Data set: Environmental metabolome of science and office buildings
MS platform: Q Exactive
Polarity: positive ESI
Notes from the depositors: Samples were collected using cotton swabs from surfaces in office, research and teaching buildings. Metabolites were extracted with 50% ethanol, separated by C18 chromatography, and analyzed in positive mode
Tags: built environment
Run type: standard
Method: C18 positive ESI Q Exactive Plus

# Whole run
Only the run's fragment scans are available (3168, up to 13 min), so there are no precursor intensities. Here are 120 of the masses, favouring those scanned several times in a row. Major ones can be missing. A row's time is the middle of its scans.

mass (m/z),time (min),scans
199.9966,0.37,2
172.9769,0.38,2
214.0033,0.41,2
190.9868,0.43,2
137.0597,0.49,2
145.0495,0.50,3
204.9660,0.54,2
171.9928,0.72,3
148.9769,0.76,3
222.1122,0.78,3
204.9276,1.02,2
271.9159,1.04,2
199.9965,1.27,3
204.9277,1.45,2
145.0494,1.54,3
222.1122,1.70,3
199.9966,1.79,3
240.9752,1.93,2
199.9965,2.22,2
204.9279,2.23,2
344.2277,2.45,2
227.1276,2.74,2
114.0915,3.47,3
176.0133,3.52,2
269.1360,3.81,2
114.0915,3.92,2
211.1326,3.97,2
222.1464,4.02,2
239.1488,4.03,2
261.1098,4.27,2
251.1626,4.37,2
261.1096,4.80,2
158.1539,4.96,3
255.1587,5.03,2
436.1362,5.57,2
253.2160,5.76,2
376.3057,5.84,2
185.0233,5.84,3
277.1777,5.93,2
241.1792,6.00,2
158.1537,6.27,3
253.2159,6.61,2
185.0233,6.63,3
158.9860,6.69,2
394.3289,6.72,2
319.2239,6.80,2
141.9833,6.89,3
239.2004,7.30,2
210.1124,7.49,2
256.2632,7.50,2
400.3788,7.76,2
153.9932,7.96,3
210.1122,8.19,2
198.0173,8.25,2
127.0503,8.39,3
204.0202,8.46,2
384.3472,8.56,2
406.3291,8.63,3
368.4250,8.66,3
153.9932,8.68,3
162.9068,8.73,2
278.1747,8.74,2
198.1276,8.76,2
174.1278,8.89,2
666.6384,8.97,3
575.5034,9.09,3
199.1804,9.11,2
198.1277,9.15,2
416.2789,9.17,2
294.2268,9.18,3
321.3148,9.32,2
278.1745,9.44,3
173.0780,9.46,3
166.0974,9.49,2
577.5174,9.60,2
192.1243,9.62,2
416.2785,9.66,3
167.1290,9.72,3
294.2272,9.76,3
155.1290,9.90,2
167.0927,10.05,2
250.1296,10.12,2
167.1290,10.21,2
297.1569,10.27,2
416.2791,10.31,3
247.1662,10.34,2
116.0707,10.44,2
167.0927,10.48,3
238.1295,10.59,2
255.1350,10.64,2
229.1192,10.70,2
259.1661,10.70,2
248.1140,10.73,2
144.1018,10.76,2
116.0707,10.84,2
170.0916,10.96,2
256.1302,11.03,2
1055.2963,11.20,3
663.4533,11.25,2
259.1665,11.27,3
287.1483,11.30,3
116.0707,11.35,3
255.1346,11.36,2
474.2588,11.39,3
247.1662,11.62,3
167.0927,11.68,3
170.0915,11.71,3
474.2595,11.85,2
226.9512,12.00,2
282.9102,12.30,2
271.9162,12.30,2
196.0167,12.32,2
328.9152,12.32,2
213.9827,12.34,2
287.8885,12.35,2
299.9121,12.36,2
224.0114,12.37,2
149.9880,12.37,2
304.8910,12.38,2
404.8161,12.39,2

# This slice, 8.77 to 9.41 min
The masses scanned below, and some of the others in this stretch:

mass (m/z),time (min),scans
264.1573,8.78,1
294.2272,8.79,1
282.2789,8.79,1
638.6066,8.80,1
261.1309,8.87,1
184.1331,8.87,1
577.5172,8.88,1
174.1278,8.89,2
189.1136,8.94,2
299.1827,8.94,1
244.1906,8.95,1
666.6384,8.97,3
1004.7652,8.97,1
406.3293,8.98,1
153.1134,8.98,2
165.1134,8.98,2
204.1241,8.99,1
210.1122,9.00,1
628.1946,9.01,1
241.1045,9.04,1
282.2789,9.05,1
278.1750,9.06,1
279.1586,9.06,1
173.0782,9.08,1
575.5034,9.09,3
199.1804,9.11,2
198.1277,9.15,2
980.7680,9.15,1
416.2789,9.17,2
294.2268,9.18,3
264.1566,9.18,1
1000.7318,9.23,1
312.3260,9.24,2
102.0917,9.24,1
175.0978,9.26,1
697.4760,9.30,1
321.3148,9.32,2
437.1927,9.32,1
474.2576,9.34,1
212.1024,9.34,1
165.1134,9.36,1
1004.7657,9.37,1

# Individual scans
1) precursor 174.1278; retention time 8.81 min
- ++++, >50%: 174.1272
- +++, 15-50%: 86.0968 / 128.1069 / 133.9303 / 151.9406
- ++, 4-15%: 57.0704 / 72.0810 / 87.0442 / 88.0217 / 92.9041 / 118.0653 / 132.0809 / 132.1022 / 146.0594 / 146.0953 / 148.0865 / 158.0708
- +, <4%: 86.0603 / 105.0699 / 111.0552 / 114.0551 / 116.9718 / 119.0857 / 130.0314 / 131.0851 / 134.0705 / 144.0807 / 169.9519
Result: Ion formula probably C12H16N+.

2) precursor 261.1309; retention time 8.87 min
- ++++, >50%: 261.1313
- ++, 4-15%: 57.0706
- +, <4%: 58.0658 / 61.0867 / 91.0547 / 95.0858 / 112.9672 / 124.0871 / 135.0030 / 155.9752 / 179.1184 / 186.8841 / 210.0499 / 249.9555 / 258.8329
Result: Small ions: 124.0871 C6H10N3+, 95.0858 C7H11+, 91.0547 C7H7+, 58.0658 C3H8N+, 57.0706 C4H9+. Possible markers: 91.0547 (benzyl or tropylium).

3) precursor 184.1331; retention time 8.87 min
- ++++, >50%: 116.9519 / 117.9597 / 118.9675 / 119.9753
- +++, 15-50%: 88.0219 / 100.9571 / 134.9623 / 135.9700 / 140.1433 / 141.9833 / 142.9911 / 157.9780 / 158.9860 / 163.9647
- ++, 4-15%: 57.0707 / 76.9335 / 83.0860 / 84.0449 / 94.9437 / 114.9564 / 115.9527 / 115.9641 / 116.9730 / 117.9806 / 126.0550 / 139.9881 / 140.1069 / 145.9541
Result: Ion formula probably C10H18NO2+. The call may need more than this one scan. Some main peaks are unassigned, so the spectrum may be mixed.

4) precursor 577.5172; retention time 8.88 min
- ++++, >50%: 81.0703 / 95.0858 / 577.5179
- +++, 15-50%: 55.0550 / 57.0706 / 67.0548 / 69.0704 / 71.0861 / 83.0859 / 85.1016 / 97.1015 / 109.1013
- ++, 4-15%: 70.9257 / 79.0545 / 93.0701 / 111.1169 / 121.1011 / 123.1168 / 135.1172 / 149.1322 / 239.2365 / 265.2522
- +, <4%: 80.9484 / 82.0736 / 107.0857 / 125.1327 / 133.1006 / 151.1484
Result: Ion formula probably C37H69O4+.
Fragment ions: 55.0550: C4H7+; 57.0706: C4H9+; 67.0548: C5H7+; 69.0704: C5H9+; 71.0861: C5H11+; 79.0545: C6H7+; 81.0703: C6H9+; 83.0859: C6H11+; 85.1016: C6H13+; 93.0701: C7H9+; 95.0858: C7H11+; 97.1015: C7H13+; 107.0857: C8H11+; 109.1013: C8H13+; 111.1169: C8H15+; 121.1011: C9H13+; 123.1168: C9H15+; 125.1327: C9H17+; 133.1006: C10H13+; 135.1172: C10H15+; 149.1322: C11H17+; 151.1484: C11H19+; 239.2365: C16H31O+; 265.2522: C18H33O+; 577.5179: C37H69O4+ (precursor)

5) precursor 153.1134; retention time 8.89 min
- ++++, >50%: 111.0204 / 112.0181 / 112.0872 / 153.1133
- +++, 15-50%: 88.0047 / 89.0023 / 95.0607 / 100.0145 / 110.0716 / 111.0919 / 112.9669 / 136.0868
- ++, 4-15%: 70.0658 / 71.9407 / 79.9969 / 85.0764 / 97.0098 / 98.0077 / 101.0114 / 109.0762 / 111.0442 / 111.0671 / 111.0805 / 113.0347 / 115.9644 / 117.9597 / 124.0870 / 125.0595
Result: Composition C7H13N4+; not identified further. A better scan would help confirm this.

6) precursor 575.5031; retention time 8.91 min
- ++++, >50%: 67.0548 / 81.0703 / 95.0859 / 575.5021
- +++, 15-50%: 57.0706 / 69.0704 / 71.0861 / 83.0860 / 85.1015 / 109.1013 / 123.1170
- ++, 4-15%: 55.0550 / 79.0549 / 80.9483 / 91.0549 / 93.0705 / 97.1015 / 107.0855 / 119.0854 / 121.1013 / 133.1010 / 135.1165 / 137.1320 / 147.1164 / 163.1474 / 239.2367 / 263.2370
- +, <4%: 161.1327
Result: C37H67O4+; most likely C37H68O5 as [M+H-H2O]+. No structure assigned. Likely class: Glycerolipids.
Fragment ions: 55.0550: C4H7+; 57.0706: C4H9+; 67.0548: C5H7+; 69.0704: C5H9+; 71.0861: C5H11+; 79.0549: C6H7+; 81.0703: C6H9+; 83.0860: C6H11+; 85.1015: C6H13+; 91.0549: C7H7+; 93.0705: C7H9+; 95.0859: C7H11+; 97.1015: C7H13+; 107.0855: C8H11+; 109.1013: C8H13+; 119.0854: C9H11+; 121.1013: C9H13+; 123.1170: C9H15+; 133.1010: C10H13+; 135.1165: C10H15+; 137.1320: C10H17+; 147.1164: C11H15+; 239.2367: C16H31O+; 263.2370: C18H31O+; 575.5021: C37H67O4+ (precursor)

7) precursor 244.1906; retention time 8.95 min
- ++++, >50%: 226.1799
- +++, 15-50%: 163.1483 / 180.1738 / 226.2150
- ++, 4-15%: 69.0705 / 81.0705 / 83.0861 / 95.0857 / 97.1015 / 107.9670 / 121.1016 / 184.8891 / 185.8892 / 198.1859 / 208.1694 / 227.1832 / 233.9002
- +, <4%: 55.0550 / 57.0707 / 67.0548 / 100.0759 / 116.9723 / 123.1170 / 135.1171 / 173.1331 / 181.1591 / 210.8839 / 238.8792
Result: C13H26NO3+; most likely C13H25NO3 as [M+H]+. No structure assigned.
Fragment ions: 69.0705: C5H9+; 81.0705: C6H9+; 83.0861: C6H11+; 95.0857: C7H11+; 97.1015: C7H13+; 121.1016: C9H13+; 163.1483: C12H19+; 198.1859: C12H24NO+ (CH2O2 lost); 208.1694: C13H22NO+ (2 H2O lost); 226.1799: C13H24NO2+ (H2O lost)
Ranked candidates for C13H25NO3 [M+H]+: 0.09 CN(C)C(=O)CCCCCCCCCC(=O)O (in silico); 0.04 N-Undecanoylglycine, CCCCCCCCCCC(=O)NCC(=O)O; 0.04 12-formamidododecanoic acid, O=CNCCCCCCCCCCCC(=O)O; 0.03 12-(methylamino)-12-oxododecanoic acid, CNC(=O)CCCCCCCCCCC(=O)O; 0.80 other

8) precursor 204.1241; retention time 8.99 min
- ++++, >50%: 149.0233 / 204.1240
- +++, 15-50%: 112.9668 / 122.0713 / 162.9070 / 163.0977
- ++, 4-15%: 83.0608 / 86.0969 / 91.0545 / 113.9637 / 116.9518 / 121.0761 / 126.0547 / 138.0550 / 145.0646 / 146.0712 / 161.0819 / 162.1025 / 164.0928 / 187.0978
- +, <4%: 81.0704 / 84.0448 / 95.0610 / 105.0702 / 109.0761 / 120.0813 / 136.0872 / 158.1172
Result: Ion formula probably C10H14N5+.

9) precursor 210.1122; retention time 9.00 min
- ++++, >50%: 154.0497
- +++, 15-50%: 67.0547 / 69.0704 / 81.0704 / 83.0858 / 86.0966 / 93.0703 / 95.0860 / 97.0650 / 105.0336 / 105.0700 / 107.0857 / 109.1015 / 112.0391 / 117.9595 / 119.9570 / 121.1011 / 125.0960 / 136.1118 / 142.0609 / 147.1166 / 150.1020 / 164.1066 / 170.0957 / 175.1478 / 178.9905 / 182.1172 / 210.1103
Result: C11H16NO3+; most likely C11H15NO3 as [M+H]+. No structure assigned.
Fragment ions: 67.0547: C5H7+; 69.0704: C5H9+; 81.0704: C6H9+; 83.0858: C6H11+; 86.0966: C5H12N+; 93.0703: C7H9+; 95.0860: C7H11+; 97.0650: C6H9O+; 105.0336: C7H5O+; 105.0700: C8H9+; 107.0857: C8H11+; 109.1015: C8H13+; 112.0391: C5H6NO2+ (C6H10O lost); 121.1011: C9H13+ (C2H3NO3 lost); 125.0960: C8H13O+ (C3H3NO2 lost); 136.1118: C9H14N+ (C2H2O3 lost); 154.0497: C7H8NO3+ (C4H8 lost); 164.1066: C10H14NO+ (CH2O2 lost); 182.1172: C10H16NO2+ (CO lost)

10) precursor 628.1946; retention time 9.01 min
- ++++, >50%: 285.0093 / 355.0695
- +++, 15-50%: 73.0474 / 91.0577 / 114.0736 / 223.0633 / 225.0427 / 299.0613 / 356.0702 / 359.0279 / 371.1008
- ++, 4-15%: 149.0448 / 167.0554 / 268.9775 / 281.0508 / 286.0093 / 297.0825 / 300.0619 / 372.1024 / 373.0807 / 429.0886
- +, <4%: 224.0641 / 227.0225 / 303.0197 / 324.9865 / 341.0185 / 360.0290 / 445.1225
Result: Reads as siloxane background ion.

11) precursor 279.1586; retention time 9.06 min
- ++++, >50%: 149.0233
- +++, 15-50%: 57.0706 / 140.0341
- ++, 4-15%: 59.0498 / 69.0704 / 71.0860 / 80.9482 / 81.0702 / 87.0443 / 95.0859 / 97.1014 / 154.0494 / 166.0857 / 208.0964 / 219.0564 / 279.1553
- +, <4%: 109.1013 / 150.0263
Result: [M+H]+ of C16H22O4; a weak lead is Dibutyl phthalate, CCCCOC(=O)c1ccccc1C(=O)OCCCC or something close to it. Likely class: Benzene and substituted derivatives.
Fragment ions: 57.0706: C4H9+; 59.0498: C3H7O+; 69.0704: C5H9+; 71.0860: C5H11+; 81.0702: C6H9+; 87.0443: C4H7O2+; 95.0859: C7H11+; 97.1014: C7H13+; 149.0233: C8H5O3+

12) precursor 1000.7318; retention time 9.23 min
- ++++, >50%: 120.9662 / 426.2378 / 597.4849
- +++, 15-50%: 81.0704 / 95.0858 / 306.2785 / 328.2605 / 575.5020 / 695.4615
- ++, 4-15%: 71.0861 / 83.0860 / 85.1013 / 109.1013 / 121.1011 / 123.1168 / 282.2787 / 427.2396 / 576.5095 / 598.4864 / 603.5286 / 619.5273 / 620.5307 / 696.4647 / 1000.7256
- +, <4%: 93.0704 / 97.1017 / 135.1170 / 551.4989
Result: C57H104NNaO9P+; most likely C57H104NO9P as [M+Na]+. No structure assigned. Likely class: Glycerophospholipids.
Fragment ions: 71.0861: C5H11+; 81.0704: C6H9+; 83.0860: C6H11+; 85.1013: C6H13+; 95.0858: C7H11+; 109.1013: C8H13+; 121.1011: C9H13+; 123.1168: C9H15+; 282.2787: C18H36NO+; 328.2605: C20H35NNaO+; 426.2378: C20H38NNaO5P+; 619.5273: C37H72NaO5+; 695.4615: C37H69NaO8P+; 1000.7256: C57H104NNaO9P+ (precursor)
Ranked candidates for C57H104NO9P [M+Na]+: 0.26 CCCCCC=CCC=CCCCCCCCC(=O)NCCOP(=O)(O)OCC(COC(=O)CCCCCCCCCCCCCCC)OC(=O)CCCCCCCC=CCC=CCCCCC; 0.12 CCCCCC=CCC=CCCCCCCCC(=O)NCCOP(=O)(O)OCC(COC(=O)CCCCCCCC=CCC=CCCCCC)OC(=O)CCCCCCCCCCCCCCC; 0.62 other

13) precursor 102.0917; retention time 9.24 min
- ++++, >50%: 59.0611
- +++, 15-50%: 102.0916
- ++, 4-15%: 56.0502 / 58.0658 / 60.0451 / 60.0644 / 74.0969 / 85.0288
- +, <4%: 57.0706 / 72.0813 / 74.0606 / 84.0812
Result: Composition C5H12NO+; not identified further. Some main peaks are unassigned, so the spectrum may be mixed.

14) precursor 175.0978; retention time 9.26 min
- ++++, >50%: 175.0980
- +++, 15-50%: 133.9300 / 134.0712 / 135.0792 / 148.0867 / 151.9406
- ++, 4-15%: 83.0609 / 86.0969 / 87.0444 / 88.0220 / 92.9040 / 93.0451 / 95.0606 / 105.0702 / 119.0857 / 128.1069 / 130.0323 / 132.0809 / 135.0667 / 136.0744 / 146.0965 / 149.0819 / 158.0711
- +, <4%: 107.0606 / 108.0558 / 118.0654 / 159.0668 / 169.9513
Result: Composition C9H11N4+; not identified further. A better scan would help confirm this.
Fragment ions: 83.0609: C4H7N2+ (C5H4N2 lost); 93.0451: C5H5N2+ (C4H6N2 lost); 95.0606: C5H7N2+ (C4H4N2 lost); 107.0606: C6H7N2+ (C3H4N2 lost); 108.0558: C5H6N3+ (C4H5N lost); 118.0654: C8H8N+ (CH3N3 lost); 134.0712: C7H8N3+ (C2H3N lost); 135.0667: C6H7N4+ (C3H4 lost); 135.0792: C7H9N3+•; 136.0744: C6H8N4+•; 148.0867: C8H10N3+ (HCN lost); 149.0819: C7H9N4+ (C2H2 lost); 158.0711: C9H8N3+ (NH3 lost); 159.0668: C8H7N4+ (CH4 lost); 175.0980: C9H11N4+ (precursor)

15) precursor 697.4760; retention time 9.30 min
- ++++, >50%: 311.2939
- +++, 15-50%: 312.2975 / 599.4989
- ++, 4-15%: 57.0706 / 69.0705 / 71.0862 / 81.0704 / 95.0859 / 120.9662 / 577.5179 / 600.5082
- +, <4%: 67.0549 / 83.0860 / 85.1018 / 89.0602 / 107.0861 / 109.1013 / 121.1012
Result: Mass differences fit H3PO4 to 599.4989. Small ions: 95.0859 C7H11+, 81.0704 C6H9+, 71.0862 C5H11+, 57.0706 C4H9+. Tentative formulas, best first: C34H70N2O10P+ 0.13.

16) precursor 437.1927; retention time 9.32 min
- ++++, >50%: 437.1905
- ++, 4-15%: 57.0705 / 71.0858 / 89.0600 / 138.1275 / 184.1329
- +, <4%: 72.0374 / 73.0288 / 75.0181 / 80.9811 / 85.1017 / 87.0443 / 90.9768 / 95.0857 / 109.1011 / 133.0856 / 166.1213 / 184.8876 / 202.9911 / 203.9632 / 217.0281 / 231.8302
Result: Small ions: 138.1275 C9H16N+, 109.1011 C8H13+, 95.0857 C7H11+, 89.0600 C4H9O2+, 87.0443 C4H7O2+, 85.1017 C6H13+, 73.0288 C3H5O2+, 71.0858 C5H11+, 57.0705 C4H9+. Possible markers: 89.0600 (polyethylene glycol unit).

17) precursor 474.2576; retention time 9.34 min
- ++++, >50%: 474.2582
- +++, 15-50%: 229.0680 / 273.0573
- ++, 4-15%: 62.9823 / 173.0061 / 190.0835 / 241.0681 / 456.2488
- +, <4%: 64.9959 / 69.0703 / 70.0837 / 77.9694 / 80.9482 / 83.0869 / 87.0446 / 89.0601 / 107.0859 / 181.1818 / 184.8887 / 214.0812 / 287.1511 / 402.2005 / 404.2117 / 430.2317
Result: Mass differences fit H2O to 456.2488. Small ions: 107.0859 C8H11+, 89.0601 C4H9O2+, 87.0446 C4H7O2+, 69.0703 C5H9+. Possible markers: 89.0601 (polyethylene glycol unit).

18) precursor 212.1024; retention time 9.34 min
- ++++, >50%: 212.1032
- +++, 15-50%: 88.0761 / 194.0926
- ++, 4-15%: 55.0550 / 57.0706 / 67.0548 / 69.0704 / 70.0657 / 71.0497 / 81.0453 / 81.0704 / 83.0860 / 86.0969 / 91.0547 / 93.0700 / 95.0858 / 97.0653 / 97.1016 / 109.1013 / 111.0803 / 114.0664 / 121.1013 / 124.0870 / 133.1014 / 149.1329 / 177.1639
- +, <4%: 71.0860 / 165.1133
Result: Ion formula probably C9H14N3O3+. The call may need more than this one scan.
Fragment ions: 55.0550: C4H7+; 57.0706: C4H9+; 67.0548: C5H7+; 69.0704: C5H9+; 70.0657: C4H8N+; 71.0497: C4H7O+; 71.0860: C5H11+; 81.0453: C4H5N2+; 81.0704: C6H9+; 83.0860: C6H11+; 86.0969: C5H12N+; 88.0761: C4H10NO+; 91.0547: C7H7+; 93.0700: C7H9+; 95.0858: C7H11+; 97.0653: C6H9O+; 97.1016: C7H13+; 109.1013: C8H13+; 111.0803: C7H11O+; 114.0664: C4H8N3O+ (C5H6O2 lost); 124.0870: C6H10N3+ (C3H4O3 lost); 194.0926: C9H12N3O2+ (H2O lost); 212.1032: C9H14N3O3+ (precursor)

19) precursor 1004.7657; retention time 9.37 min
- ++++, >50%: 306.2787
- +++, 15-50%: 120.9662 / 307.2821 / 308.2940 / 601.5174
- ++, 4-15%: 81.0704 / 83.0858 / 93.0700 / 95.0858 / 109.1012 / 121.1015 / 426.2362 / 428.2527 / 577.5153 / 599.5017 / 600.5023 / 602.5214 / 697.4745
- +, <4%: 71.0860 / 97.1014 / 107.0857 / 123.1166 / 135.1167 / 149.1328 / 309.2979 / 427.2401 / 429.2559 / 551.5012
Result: C59H107NO9P+; most likely C59H106NO9P as [M+H]+. No structure assigned. Likely class: Glycerophospholipids. A better scan would help confirm this.
Fragment ions: 81.0704: C6H9+; 83.0858: C6H11+; 93.0700: C7H9+; 95.0858: C7H11+; 109.1012: C8H13+; 121.1015: C9H13+; 306.2787: C20H36NO+; 308.2940: C20H38NO+; 600.5023: C38H66NO4+
Ranked candidates for C59H106NO9P [M+H]+: 0.24 CCCCCC=CCC=CCCCCCCCC(=O)NCCOP(=O)(O)OCC(COC(=O)CCCCCCCC=CCCCCCCCC)OC(=O)CCCCCCCC=CCC=CCCCCC; 0.76 other

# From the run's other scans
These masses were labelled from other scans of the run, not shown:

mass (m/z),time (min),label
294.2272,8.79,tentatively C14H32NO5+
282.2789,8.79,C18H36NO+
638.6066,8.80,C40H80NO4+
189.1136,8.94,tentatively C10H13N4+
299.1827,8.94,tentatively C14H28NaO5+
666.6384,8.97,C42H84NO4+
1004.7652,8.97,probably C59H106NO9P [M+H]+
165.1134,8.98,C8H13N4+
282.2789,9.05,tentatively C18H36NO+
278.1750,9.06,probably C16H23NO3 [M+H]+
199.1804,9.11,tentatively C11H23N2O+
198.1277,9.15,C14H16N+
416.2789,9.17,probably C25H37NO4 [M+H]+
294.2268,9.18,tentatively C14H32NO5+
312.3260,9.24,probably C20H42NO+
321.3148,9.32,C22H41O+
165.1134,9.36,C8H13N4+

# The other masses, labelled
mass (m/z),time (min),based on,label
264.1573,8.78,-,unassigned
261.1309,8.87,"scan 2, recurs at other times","unassigned (perhaps background, or a peak's tail)"
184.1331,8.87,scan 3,tentatively C10H18NO2+ (the spectrum may be mixed)
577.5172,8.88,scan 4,tentatively C37H69O4+
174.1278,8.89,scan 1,tentatively C12H16N+
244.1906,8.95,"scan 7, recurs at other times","probably C13H25NO3 [M+H]+ (perhaps background, or a peak's tail)"
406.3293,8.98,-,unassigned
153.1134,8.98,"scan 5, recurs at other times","probably C7H13N4+ (perhaps background, or a peak's tail)"
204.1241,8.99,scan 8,tentatively C10H14N5+
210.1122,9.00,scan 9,probably C11H15NO3 [M+H]+
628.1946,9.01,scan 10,probably a siloxane background ion
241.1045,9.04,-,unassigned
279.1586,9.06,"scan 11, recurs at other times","tentatively Dibutyl phthalate or an isomer, C16H22O4 [M+H]+, usually a lab contaminant (perhaps background, or a peak's tail)"
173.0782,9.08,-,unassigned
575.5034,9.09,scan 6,probably C37H68O5 [M+H-H2O]+
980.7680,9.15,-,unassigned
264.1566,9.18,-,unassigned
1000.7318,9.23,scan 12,probably C57H104NO9P [M+Na]+
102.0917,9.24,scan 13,probably C5H12NO+ (the spectrum may be mixed)
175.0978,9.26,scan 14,probably C9H11N4+
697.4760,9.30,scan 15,unassigned
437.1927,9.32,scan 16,unassigned
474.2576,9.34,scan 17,unassigned
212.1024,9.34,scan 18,tentatively C9H14N3O3+
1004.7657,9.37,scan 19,probably C59H106NO9P [M+H]+